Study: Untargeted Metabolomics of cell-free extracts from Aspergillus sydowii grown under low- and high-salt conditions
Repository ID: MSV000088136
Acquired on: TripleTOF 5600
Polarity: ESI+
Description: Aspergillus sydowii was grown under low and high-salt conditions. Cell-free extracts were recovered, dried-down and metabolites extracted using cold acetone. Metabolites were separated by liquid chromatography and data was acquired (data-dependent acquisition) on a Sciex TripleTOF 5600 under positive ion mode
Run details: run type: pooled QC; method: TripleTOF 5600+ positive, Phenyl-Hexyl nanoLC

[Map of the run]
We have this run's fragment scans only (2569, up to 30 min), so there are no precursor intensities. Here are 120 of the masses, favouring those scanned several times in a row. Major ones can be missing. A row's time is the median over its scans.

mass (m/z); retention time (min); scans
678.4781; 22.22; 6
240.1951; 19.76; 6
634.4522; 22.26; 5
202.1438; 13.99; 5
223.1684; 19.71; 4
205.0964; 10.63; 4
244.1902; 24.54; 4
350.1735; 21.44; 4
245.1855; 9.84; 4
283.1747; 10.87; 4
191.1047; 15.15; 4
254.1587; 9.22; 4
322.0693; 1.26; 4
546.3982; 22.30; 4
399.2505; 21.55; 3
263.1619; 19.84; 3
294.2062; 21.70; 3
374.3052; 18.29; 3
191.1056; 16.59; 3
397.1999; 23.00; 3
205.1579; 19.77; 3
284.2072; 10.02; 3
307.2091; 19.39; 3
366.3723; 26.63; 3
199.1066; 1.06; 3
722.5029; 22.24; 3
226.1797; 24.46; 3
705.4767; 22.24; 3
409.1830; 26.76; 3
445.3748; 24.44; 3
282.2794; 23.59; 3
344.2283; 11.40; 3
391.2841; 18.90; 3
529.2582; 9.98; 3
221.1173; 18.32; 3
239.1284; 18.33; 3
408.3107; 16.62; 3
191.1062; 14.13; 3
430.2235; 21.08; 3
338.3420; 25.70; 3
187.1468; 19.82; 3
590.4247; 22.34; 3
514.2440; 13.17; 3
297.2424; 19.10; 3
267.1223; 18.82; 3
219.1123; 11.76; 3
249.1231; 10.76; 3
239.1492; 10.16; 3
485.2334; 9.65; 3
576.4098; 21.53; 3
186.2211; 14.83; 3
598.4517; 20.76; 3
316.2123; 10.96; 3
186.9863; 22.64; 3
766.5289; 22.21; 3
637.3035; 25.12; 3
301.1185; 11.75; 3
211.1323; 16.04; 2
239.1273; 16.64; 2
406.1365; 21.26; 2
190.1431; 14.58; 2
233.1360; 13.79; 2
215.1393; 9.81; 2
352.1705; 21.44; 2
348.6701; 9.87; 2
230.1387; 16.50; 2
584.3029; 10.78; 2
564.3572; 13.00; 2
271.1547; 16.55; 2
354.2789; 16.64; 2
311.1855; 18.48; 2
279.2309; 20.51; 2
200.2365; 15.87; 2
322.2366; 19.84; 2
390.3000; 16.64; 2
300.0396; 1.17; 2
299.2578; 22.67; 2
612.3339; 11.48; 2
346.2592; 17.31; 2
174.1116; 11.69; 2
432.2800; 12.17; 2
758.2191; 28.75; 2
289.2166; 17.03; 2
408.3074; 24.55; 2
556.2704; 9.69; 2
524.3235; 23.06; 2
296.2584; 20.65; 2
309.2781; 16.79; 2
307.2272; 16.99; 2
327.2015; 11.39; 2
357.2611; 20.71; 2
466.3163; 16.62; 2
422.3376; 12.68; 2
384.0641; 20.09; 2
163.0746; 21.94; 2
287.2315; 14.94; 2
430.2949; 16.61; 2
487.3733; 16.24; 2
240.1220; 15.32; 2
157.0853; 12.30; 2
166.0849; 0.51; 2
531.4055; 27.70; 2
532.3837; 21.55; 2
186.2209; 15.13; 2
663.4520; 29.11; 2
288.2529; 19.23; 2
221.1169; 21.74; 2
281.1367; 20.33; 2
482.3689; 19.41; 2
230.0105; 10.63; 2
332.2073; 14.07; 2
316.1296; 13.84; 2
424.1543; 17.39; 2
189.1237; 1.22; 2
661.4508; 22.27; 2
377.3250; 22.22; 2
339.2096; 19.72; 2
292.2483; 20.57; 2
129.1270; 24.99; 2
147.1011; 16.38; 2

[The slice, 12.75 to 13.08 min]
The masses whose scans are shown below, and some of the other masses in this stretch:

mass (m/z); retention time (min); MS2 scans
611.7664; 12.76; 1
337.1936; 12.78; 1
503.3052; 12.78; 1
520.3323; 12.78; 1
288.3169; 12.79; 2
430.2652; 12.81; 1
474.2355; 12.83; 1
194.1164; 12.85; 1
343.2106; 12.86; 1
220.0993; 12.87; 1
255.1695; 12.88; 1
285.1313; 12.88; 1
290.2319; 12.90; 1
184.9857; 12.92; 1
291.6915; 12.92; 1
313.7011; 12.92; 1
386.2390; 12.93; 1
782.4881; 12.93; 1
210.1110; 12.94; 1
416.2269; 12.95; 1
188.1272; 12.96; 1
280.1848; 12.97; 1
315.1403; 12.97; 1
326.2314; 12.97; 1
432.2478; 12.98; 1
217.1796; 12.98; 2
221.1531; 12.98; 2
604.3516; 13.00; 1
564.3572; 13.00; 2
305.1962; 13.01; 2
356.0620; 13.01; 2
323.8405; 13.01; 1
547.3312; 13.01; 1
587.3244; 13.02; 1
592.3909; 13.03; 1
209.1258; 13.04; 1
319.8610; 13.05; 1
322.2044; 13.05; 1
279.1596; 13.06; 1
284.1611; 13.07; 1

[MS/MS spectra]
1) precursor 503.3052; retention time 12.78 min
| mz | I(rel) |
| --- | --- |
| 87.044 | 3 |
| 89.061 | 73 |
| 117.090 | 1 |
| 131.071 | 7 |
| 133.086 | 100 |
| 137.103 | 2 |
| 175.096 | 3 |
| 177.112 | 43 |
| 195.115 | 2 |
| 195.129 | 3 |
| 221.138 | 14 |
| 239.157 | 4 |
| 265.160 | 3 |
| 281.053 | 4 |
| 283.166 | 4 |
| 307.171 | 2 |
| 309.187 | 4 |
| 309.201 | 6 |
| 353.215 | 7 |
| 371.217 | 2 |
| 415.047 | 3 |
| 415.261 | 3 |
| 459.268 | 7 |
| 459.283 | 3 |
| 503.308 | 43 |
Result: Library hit: undecaethylene glycol; C22H46O12; [M+H]+; OCCOCCOCCOCCOCCOCCOCCOCCOCCOCCOCCO.
Peaks: 503.308 precursor; 459.283 C20H43O11+ loss of C2H4O; 221.138 C10H21O5+ from *CCOCCOCCOCCOCCO; 177.112 C8H17O4+ from *CCOCCOCCOCCO; 175.096 C8H15O4+; 133.086 C6H13O3+ from *CCOCCOCCO; 131.071 C6H11O3+; 117.090 C6H13O2+; 89.061 C4H9O2+ from *CCOCCO; 87.044 C4H7O2+

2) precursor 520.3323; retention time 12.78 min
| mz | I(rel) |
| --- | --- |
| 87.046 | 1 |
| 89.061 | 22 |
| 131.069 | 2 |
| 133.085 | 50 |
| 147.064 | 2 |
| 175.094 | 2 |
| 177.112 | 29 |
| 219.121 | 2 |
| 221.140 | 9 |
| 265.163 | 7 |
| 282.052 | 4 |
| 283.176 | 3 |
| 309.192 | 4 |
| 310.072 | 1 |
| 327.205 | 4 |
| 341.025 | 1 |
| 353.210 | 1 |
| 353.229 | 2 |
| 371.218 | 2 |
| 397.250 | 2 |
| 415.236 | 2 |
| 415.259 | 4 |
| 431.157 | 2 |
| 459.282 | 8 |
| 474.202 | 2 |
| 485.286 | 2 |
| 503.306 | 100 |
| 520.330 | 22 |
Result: Elutes with scan 1, and together they fit one molecule, C22H46O12, as [M+H]+ there and [M+NH4]+ here. [M+NH4]+ of C22H46O12, probably undecaethylene glycol, OCCOCCOCCOCCOCCOCCOCCOCCOCCOCCOCCO. (p = 0.84).
Chance of each structure for C22H46O12 [M+NH4]+: undecaethylene glycol, OCCOCCOCCOCCOCCOCCOCCOCCOCCOCCOCCO, p=0.84; something else, p=0.16
Peaks: 520.330 precursor; 503.306 C22H47O12+ loss of NH3; 459.282 C20H43O11+ from *OCCOCCOCCOCCOCCOCCOCCOCCOCCOCCO; 327.205 C14H31O8+ from *OCCOCCOCCOCCOCCOCCOCCO; 265.163 C12H25O6+ from *CCOCCOCCOCCOCCOCCO; 221.140 C10H21O5+ from *CCOCCOCCOCCOCCO; 177.112 C8H17O4+ from *CCOCCOCCOCCO; 133.085 C6H13O3+ from *CCOCCOCCO; 89.061 C4H9O2+ from *CCOCCO

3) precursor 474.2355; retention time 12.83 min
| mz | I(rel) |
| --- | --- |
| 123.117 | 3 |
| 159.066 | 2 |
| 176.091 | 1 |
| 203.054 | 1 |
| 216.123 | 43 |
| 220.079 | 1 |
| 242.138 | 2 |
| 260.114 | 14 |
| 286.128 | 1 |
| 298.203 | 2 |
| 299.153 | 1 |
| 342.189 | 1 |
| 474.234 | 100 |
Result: Best ion formula, uncertain: C22H36NO10+. (p = 0.50).
Peaks: 474.234 precursor; 260.114 C11H18NO6+; 242.138 C12H20NO4+; 216.123 C10H18NO4+; 159.066 C7H11O4+; 123.117 C9H15+

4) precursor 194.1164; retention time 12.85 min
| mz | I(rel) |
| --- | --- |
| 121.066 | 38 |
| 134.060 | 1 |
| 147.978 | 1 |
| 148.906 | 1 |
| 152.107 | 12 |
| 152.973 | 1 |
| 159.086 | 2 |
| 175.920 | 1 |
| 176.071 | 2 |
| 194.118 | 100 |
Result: Likely formula C11H15NO2 ([M+H]+, ion C11H16NO2+). (p = 0.91).
Chance of each structure for C11H15NO2 [M+H]+: N-[2-(4-hydroxyphenyl)ethyl]-N-methylacetamide, CC(=O)N(C)CCc1ccc(O)cc1, p=0.36; something else, p=0.64
Peaks: 194.118 precursor; 152.107 C9H14NO+ loss of C2H2O; 121.066 C8H9O+ loss of C3H7NO

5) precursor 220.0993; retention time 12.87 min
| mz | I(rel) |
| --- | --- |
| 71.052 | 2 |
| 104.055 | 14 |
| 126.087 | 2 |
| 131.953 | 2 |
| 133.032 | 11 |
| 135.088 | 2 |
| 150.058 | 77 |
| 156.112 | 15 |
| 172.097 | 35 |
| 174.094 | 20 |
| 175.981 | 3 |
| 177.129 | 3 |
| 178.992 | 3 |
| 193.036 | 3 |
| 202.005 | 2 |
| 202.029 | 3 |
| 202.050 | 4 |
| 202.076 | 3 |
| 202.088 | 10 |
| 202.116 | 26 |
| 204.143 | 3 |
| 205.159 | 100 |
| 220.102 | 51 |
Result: Ion formula C9H18NO3S+; adduct and structure open. (p = 1.00).
Peaks: 220.102 precursor; 202.088 C9H16NO2S+ loss of H2O; 174.094 C8H16NOS+ loss of CH2O2; 172.097 C8H14NO3+ loss of CH4S; 150.058 C5H12NO2S+ loss of C4H6O; 133.032 C5H9O2S+ loss of C4H9NO; 104.055 C4H10NS+ loss of C5H8O3

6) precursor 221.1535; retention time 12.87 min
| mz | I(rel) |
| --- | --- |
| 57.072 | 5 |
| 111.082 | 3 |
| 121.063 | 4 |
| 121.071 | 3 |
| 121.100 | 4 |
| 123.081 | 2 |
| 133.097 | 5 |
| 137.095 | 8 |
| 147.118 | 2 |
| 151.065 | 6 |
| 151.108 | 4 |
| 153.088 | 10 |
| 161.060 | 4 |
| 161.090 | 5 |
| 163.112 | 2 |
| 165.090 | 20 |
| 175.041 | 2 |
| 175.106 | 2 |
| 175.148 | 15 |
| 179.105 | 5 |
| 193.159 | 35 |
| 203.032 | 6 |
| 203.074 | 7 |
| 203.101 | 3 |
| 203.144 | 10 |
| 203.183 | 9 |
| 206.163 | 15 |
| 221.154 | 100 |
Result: Likely formula C14H20O2 ([M+H]+, ion C14H21O2+). A better scan would help confirm this. (p = 0.81).
Chance of each structure for C14H20O2 [M+H]+: 2,6-Di-tert-butyl-1,4-benzoquinone, CC(C)(C)C1=CC(=O)C=C(C(C)(C)C)C1=O, p=0.24; 3,5-Di-tert-butyl-o-benzoquinone, CC(C)(C)C1=CC(=O)C(=O)C(C(C)(C)C)=C1, p=0.08; CC(C)(C)C1=CC(=O)C(C(C)(C)C)=CC1=O, p=0.05; something else, p=0.63
Peaks: 221.154 precursor; 203.144 C14H19O+ loss of H2O; 193.159 C13H21O+ loss of CO; 175.148 C13H19+ loss of CH2O2; 165.090 C10H13O2+ loss of C4H8; 163.112 C11H15O+ loss of C3H6O; 147.118 C11H15+ loss of C3H6O2; 137.095 C9H13O+ loss of C5H8O; 123.081 C8H11O+ loss of C6H10O; 121.100 C9H13+ loss of C5H8O2; 111.082 C7H11O+ loss of C7H10O

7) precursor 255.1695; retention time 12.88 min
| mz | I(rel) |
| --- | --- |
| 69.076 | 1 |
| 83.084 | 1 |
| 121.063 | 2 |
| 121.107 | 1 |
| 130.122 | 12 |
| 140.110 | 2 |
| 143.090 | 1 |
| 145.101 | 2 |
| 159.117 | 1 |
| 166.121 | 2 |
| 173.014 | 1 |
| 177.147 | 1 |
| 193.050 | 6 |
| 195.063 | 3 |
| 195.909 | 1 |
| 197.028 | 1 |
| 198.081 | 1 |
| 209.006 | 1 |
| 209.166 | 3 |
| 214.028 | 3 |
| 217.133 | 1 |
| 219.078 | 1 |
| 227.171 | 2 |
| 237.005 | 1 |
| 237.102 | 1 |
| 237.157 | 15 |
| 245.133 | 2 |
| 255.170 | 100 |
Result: Ion formula C13H23N2O3+; adduct and structure open. A better scan would help confirm this.

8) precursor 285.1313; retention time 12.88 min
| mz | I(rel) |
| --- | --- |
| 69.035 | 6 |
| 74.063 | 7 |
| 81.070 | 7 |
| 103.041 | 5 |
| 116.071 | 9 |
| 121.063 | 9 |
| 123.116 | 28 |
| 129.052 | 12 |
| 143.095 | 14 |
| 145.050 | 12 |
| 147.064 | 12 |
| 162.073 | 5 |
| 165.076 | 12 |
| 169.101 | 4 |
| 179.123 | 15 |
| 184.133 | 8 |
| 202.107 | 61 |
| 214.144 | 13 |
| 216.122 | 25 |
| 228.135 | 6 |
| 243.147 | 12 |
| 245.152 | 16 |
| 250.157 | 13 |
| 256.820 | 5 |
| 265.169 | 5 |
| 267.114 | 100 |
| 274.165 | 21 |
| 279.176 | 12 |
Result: Best ion formula, uncertain: C14H21O6+. A better scan would help confirm this. Much of the strong signal is not assigned to this ion.

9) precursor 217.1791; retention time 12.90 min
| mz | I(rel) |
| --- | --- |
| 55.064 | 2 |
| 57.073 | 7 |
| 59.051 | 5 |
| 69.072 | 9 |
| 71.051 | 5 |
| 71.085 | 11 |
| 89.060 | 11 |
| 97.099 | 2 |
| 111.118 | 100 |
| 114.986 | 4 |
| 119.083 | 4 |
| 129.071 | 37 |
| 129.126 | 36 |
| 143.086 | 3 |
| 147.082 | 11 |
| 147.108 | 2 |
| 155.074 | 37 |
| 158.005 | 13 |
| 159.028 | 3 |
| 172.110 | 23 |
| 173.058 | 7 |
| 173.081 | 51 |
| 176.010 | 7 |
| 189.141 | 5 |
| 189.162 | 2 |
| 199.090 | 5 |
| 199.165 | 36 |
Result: Likely formula C12H24O3 ([M+H]+, ion C12H25O3+).

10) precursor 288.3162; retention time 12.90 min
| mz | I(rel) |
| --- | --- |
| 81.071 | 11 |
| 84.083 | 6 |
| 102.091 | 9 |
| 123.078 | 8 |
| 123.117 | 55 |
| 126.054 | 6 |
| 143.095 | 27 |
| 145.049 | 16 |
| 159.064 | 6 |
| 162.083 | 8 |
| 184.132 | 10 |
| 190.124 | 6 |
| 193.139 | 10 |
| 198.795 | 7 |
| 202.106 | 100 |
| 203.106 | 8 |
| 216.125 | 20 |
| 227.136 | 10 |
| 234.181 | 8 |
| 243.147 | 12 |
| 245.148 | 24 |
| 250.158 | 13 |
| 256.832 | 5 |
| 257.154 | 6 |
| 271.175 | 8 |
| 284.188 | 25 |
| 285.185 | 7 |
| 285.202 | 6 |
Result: By mass alone: 81.071 C6H9+. No confident formula. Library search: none.

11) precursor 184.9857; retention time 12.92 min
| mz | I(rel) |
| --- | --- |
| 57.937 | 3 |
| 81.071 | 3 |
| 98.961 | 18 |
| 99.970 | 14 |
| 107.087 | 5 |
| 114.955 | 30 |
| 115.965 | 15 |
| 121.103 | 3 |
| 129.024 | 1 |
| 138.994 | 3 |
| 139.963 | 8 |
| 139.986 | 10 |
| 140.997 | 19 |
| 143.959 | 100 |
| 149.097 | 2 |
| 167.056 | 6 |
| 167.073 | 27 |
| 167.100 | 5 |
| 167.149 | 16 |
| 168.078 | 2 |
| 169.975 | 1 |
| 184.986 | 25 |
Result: Likely inorganic or metal-containing ion. (p = 0.80)

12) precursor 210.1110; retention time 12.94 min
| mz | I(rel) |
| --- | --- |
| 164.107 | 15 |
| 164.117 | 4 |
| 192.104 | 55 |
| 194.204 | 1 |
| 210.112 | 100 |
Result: Ion formula C9H17NNaO3+; adduct and structure open. This ion alone may not settle the call.

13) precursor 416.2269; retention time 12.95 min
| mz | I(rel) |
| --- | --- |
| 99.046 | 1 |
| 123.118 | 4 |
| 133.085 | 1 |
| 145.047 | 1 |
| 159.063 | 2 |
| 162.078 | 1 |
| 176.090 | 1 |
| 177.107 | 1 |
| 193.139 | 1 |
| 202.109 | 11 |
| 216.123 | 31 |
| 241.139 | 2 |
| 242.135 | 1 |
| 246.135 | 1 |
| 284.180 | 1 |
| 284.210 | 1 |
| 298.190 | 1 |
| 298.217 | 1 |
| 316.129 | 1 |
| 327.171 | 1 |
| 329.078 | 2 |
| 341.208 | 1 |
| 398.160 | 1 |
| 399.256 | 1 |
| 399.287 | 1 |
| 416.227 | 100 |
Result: Likely formula C20H33NO8 ([M+H]+, ion C20H34NO8+). (p = 0.94).
Chance of each structure for C20H33NO8 [M+H]+: COC(=O)CCC(=O)OCCN1C(C)(C)CC(OC(=O)CCC(=O)O)CC1(C)C (in silico), p=0.17; something else, p=0.83
Peaks: 416.227 precursor; 216.123 C10H18NO4+; 202.109 C9H16NO4+; 133.085 C6H13O3+; 123.118 C9H15+

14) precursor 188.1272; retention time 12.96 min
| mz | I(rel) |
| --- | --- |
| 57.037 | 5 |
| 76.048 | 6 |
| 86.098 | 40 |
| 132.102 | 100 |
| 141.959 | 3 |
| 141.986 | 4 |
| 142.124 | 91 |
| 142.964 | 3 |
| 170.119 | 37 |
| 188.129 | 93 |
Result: Likely formula C9H17NO3 ([M+H]+, ion C9H18NO3+). (p = 0.99). Likely class: Carboxylic acids and derivatives.
Peaks: 188.129 precursor; 170.119 C9H16NO2+ loss of H2O; 142.124 C8H16NO+ loss of CH2O2; 132.102 C6H14NO2+ loss of C3H4O

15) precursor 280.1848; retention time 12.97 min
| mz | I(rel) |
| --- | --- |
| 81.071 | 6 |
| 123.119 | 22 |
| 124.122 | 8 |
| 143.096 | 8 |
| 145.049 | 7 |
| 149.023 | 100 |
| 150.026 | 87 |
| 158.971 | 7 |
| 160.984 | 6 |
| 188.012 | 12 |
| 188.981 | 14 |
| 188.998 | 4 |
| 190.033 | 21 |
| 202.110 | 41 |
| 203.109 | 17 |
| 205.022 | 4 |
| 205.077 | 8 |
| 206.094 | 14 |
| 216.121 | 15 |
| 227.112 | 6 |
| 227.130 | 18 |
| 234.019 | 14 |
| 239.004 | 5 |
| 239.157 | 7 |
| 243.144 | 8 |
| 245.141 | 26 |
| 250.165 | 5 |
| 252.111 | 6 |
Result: By mass alone: 123.119 C9H15+, 81.071 C6H9+. No confident formula. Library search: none.

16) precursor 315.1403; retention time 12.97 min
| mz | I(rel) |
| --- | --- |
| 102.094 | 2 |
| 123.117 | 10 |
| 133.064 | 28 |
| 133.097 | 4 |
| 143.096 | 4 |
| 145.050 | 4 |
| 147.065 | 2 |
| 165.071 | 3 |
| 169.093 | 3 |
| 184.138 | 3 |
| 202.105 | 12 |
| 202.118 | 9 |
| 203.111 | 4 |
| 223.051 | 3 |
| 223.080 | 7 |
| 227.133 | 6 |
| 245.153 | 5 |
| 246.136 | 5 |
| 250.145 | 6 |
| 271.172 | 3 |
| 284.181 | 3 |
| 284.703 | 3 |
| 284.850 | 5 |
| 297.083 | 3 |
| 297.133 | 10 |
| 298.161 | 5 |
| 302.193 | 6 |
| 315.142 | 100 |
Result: Best ion formula, uncertain: C15H23O7+. A better scan would help confirm this.

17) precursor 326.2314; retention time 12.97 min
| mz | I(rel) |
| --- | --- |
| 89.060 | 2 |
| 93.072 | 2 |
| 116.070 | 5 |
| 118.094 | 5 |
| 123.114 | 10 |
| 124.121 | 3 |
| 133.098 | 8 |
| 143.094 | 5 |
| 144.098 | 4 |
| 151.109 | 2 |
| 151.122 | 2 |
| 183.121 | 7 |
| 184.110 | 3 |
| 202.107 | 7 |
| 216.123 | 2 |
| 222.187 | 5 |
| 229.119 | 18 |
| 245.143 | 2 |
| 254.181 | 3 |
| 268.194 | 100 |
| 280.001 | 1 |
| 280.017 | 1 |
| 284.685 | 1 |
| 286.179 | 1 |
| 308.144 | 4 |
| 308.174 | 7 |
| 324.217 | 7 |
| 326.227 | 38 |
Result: By mass alone: 116.070 C5H10NO2+. Candidate ion formulas, none certain: C18H32NO4+, score 0.48. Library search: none.

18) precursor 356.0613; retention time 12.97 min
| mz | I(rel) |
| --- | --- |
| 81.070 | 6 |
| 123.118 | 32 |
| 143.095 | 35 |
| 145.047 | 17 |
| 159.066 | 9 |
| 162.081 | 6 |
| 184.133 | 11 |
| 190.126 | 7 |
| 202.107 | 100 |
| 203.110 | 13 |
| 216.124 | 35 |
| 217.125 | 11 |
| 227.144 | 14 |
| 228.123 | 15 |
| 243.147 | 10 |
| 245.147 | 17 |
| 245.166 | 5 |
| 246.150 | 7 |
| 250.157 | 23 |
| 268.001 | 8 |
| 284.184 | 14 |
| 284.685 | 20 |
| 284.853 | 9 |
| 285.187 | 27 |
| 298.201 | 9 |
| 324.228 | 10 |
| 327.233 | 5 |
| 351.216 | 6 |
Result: By mass alone: 123.118 C9H15+. Candidate ion formulas, none certain: C15H18NO5S2+, score 0.17. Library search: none.

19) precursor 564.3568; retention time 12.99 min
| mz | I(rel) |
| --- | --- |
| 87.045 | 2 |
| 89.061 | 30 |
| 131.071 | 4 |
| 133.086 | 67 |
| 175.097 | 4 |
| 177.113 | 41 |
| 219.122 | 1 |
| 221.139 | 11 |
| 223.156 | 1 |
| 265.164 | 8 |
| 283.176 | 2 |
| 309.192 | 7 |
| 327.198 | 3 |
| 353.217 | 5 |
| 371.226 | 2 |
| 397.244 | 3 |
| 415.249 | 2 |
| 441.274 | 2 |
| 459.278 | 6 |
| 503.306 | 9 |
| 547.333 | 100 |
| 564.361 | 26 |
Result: Tentative: dodecaethylene glycol (C24H50O13, [M+NH4]+), OCCOCCOCCOCCOCCOCCOCCOCCOCCOCCOCCOCCO, or a close isomer.
Peaks: 564.361 precursor; 547.333 C24H51O13+ loss of NH3; 503.306 C22H47O12+ loss of C2H7NO; 309.192 C14H29O7+; 265.164 C12H25O6+; 221.139 C10H21O5+; 177.113 C8H17O4+; 175.097 C8H15O4+; 133.086 C6H13O3+; 131.071 C6H11O3+; 89.061 C4H9O2+; 87.045 C4H7O2+

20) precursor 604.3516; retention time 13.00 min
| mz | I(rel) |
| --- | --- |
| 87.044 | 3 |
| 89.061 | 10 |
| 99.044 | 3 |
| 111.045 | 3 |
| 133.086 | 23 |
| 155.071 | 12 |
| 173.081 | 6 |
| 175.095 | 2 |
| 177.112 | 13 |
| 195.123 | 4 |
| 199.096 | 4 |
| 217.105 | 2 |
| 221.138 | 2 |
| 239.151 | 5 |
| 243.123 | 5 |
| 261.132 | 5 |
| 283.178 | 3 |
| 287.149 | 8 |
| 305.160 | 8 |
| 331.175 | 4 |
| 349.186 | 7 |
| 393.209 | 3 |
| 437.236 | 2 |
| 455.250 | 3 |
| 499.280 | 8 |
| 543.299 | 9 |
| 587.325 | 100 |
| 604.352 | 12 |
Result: Likely formula C26H50O14 ([M+NH4]+, ion C26H54NO14+). (p = 0.96).
Peaks: 604.352 precursor; 587.325 C26H51O14+ loss of NH3; 543.299 C24H47O13+ loss of C2H7NO; 305.160 C14H25O7+; 287.149 C14H23O6+; 261.132 C12H21O6+; 243.123 C12H19O5+; 239.151 C10H23O6+; 199.096 C10H15O4+; 177.112 C8H17O4+; 173.081 C8H13O4+; 155.071 C8H11O3+; 133.086 C6H13O3+; 89.061 C4H9O2+

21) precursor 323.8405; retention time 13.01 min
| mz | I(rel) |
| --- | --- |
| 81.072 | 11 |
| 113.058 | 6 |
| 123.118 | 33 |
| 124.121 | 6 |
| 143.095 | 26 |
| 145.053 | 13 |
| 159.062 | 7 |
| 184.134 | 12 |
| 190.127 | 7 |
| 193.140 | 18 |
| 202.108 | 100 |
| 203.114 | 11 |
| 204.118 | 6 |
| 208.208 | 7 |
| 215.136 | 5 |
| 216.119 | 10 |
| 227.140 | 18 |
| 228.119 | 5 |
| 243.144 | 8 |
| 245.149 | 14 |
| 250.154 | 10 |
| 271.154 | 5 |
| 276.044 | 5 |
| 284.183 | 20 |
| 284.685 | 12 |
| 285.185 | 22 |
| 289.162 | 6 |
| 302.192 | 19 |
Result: By mass alone: 123.118 C9H15+, 81.072 C6H9+. No confident formula. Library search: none.

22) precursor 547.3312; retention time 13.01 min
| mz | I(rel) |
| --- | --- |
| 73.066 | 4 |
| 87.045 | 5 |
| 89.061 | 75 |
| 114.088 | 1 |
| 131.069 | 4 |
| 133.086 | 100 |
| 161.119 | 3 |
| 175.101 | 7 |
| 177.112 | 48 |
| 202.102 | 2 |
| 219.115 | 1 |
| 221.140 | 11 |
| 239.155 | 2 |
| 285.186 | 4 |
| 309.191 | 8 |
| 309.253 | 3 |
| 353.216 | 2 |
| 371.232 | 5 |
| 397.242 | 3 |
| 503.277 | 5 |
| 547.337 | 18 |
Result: Elutes with scan 19, and together they fit one molecule, C24H50O13, as [M+NH4]+ there and [M+H]+ here. That would make the ion C24H51O13+.
Peaks: 547.337 precursor; 371.232 C16H35O9+ loss of C8H16O4; 309.191 C14H29O7+; 221.140 C10H21O5+; 177.112 C8H17O4+; 133.086 C6H13O3+; 89.061 C4H9O2+; 87.045 C4H7O2+

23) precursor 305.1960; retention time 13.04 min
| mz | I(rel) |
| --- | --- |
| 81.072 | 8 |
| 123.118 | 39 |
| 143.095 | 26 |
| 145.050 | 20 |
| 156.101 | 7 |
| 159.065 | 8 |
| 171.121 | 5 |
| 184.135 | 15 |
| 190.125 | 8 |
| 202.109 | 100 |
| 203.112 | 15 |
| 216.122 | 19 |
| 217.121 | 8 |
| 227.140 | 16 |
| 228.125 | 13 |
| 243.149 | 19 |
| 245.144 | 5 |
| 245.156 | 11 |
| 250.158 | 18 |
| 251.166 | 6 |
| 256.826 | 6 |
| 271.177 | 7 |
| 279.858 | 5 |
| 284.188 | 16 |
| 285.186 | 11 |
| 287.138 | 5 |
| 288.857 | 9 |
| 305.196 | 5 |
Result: By mass alone: 123.118 C9H15+, 81.072 C6H9+. Candidate ion formulas, none certain: C16H25N4O2+, score 0.08. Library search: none.

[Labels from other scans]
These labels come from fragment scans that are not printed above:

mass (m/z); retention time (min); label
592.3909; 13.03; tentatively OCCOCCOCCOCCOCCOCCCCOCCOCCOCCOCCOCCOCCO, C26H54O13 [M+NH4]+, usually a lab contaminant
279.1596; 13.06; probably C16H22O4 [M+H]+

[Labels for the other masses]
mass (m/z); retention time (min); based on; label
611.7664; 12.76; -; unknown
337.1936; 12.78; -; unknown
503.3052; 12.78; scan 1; putatively undecaethylene glycol, C22H46O12 [M+H]+, usually a lab contaminant
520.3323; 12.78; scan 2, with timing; probably [M+NH4]+ of the molecule that gives 503.3052 (putatively undecaethylene glycol), usually a lab contaminant
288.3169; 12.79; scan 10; unknown
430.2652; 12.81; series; likely a PEG-type polymer or detergent, one of a series 44.026 Da apart in neutral mass
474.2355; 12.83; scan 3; tentatively C22H36NO10+
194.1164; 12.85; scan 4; probably C11H15NO2 [M+H]+
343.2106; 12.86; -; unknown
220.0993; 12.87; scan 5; C9H18NO3S+
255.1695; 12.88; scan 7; probably C13H23N2O3+
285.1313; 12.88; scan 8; tentatively C14H21O6+ (the spectrum may be mixed)
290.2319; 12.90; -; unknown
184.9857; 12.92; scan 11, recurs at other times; probably an inorganic or metal-containing ion (perhaps background, or a peak's tail)
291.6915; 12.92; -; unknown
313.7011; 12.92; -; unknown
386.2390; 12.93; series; likely a PEG-type polymer or detergent, one of a series 44.026 Da apart in neutral mass
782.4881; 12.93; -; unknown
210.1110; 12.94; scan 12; probably C9H17NNaO3+
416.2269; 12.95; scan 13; probably C20H33NO8 [M+H]+
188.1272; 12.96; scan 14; probably C9H17NO3 [M+H]+
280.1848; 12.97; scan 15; unknown
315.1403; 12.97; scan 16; tentatively C15H23O7+
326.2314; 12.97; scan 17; unknown
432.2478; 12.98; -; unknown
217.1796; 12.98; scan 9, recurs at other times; probably C12H24O3 [M+H]+ (perhaps background, or a peak's tail)
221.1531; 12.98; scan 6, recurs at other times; probably C14H20O2 [M+H]+ (perhaps background, or a peak's tail)
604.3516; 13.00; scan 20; probably C26H50O14 [M+NH4]+
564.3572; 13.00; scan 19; tentatively dodecaethylene glycol or an isomer, C24H50O13 [M+NH4]+, usually a lab contaminant
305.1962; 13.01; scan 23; unknown
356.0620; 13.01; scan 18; unknown
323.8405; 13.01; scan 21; unknown
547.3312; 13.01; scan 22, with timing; probably [M+H]+ of the molecule that gives 564.3572 (tentatively dodecaethylene glycol or an isomer), usually a lab contaminant
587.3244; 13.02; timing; probably [M+H]+ of the molecule that gives 604.3516 (C26H50O14)
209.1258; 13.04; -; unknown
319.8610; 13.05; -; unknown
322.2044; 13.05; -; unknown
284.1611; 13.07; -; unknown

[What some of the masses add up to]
- At 12.78 min, 2 masses probably come from one molecule, putatively undecaethylene glycol (C22H46O12), usually a lab contaminant: 503.3052 [M+H]+ and 520.3323 [M+NH4]+.
- At 13.00 min, 2 masses probably come from one molecule, C26H50O14: 604.3516 [M+NH4]+ and 587.3244 [M+H]+.
- At 13.00 min, 2 masses probably come from one molecule, tentatively dodecaethylene glycol or an isomer (C24H50O13), usually a lab contaminant: 564.3572 [M+NH4]+ and 547.3312 [M+H]+.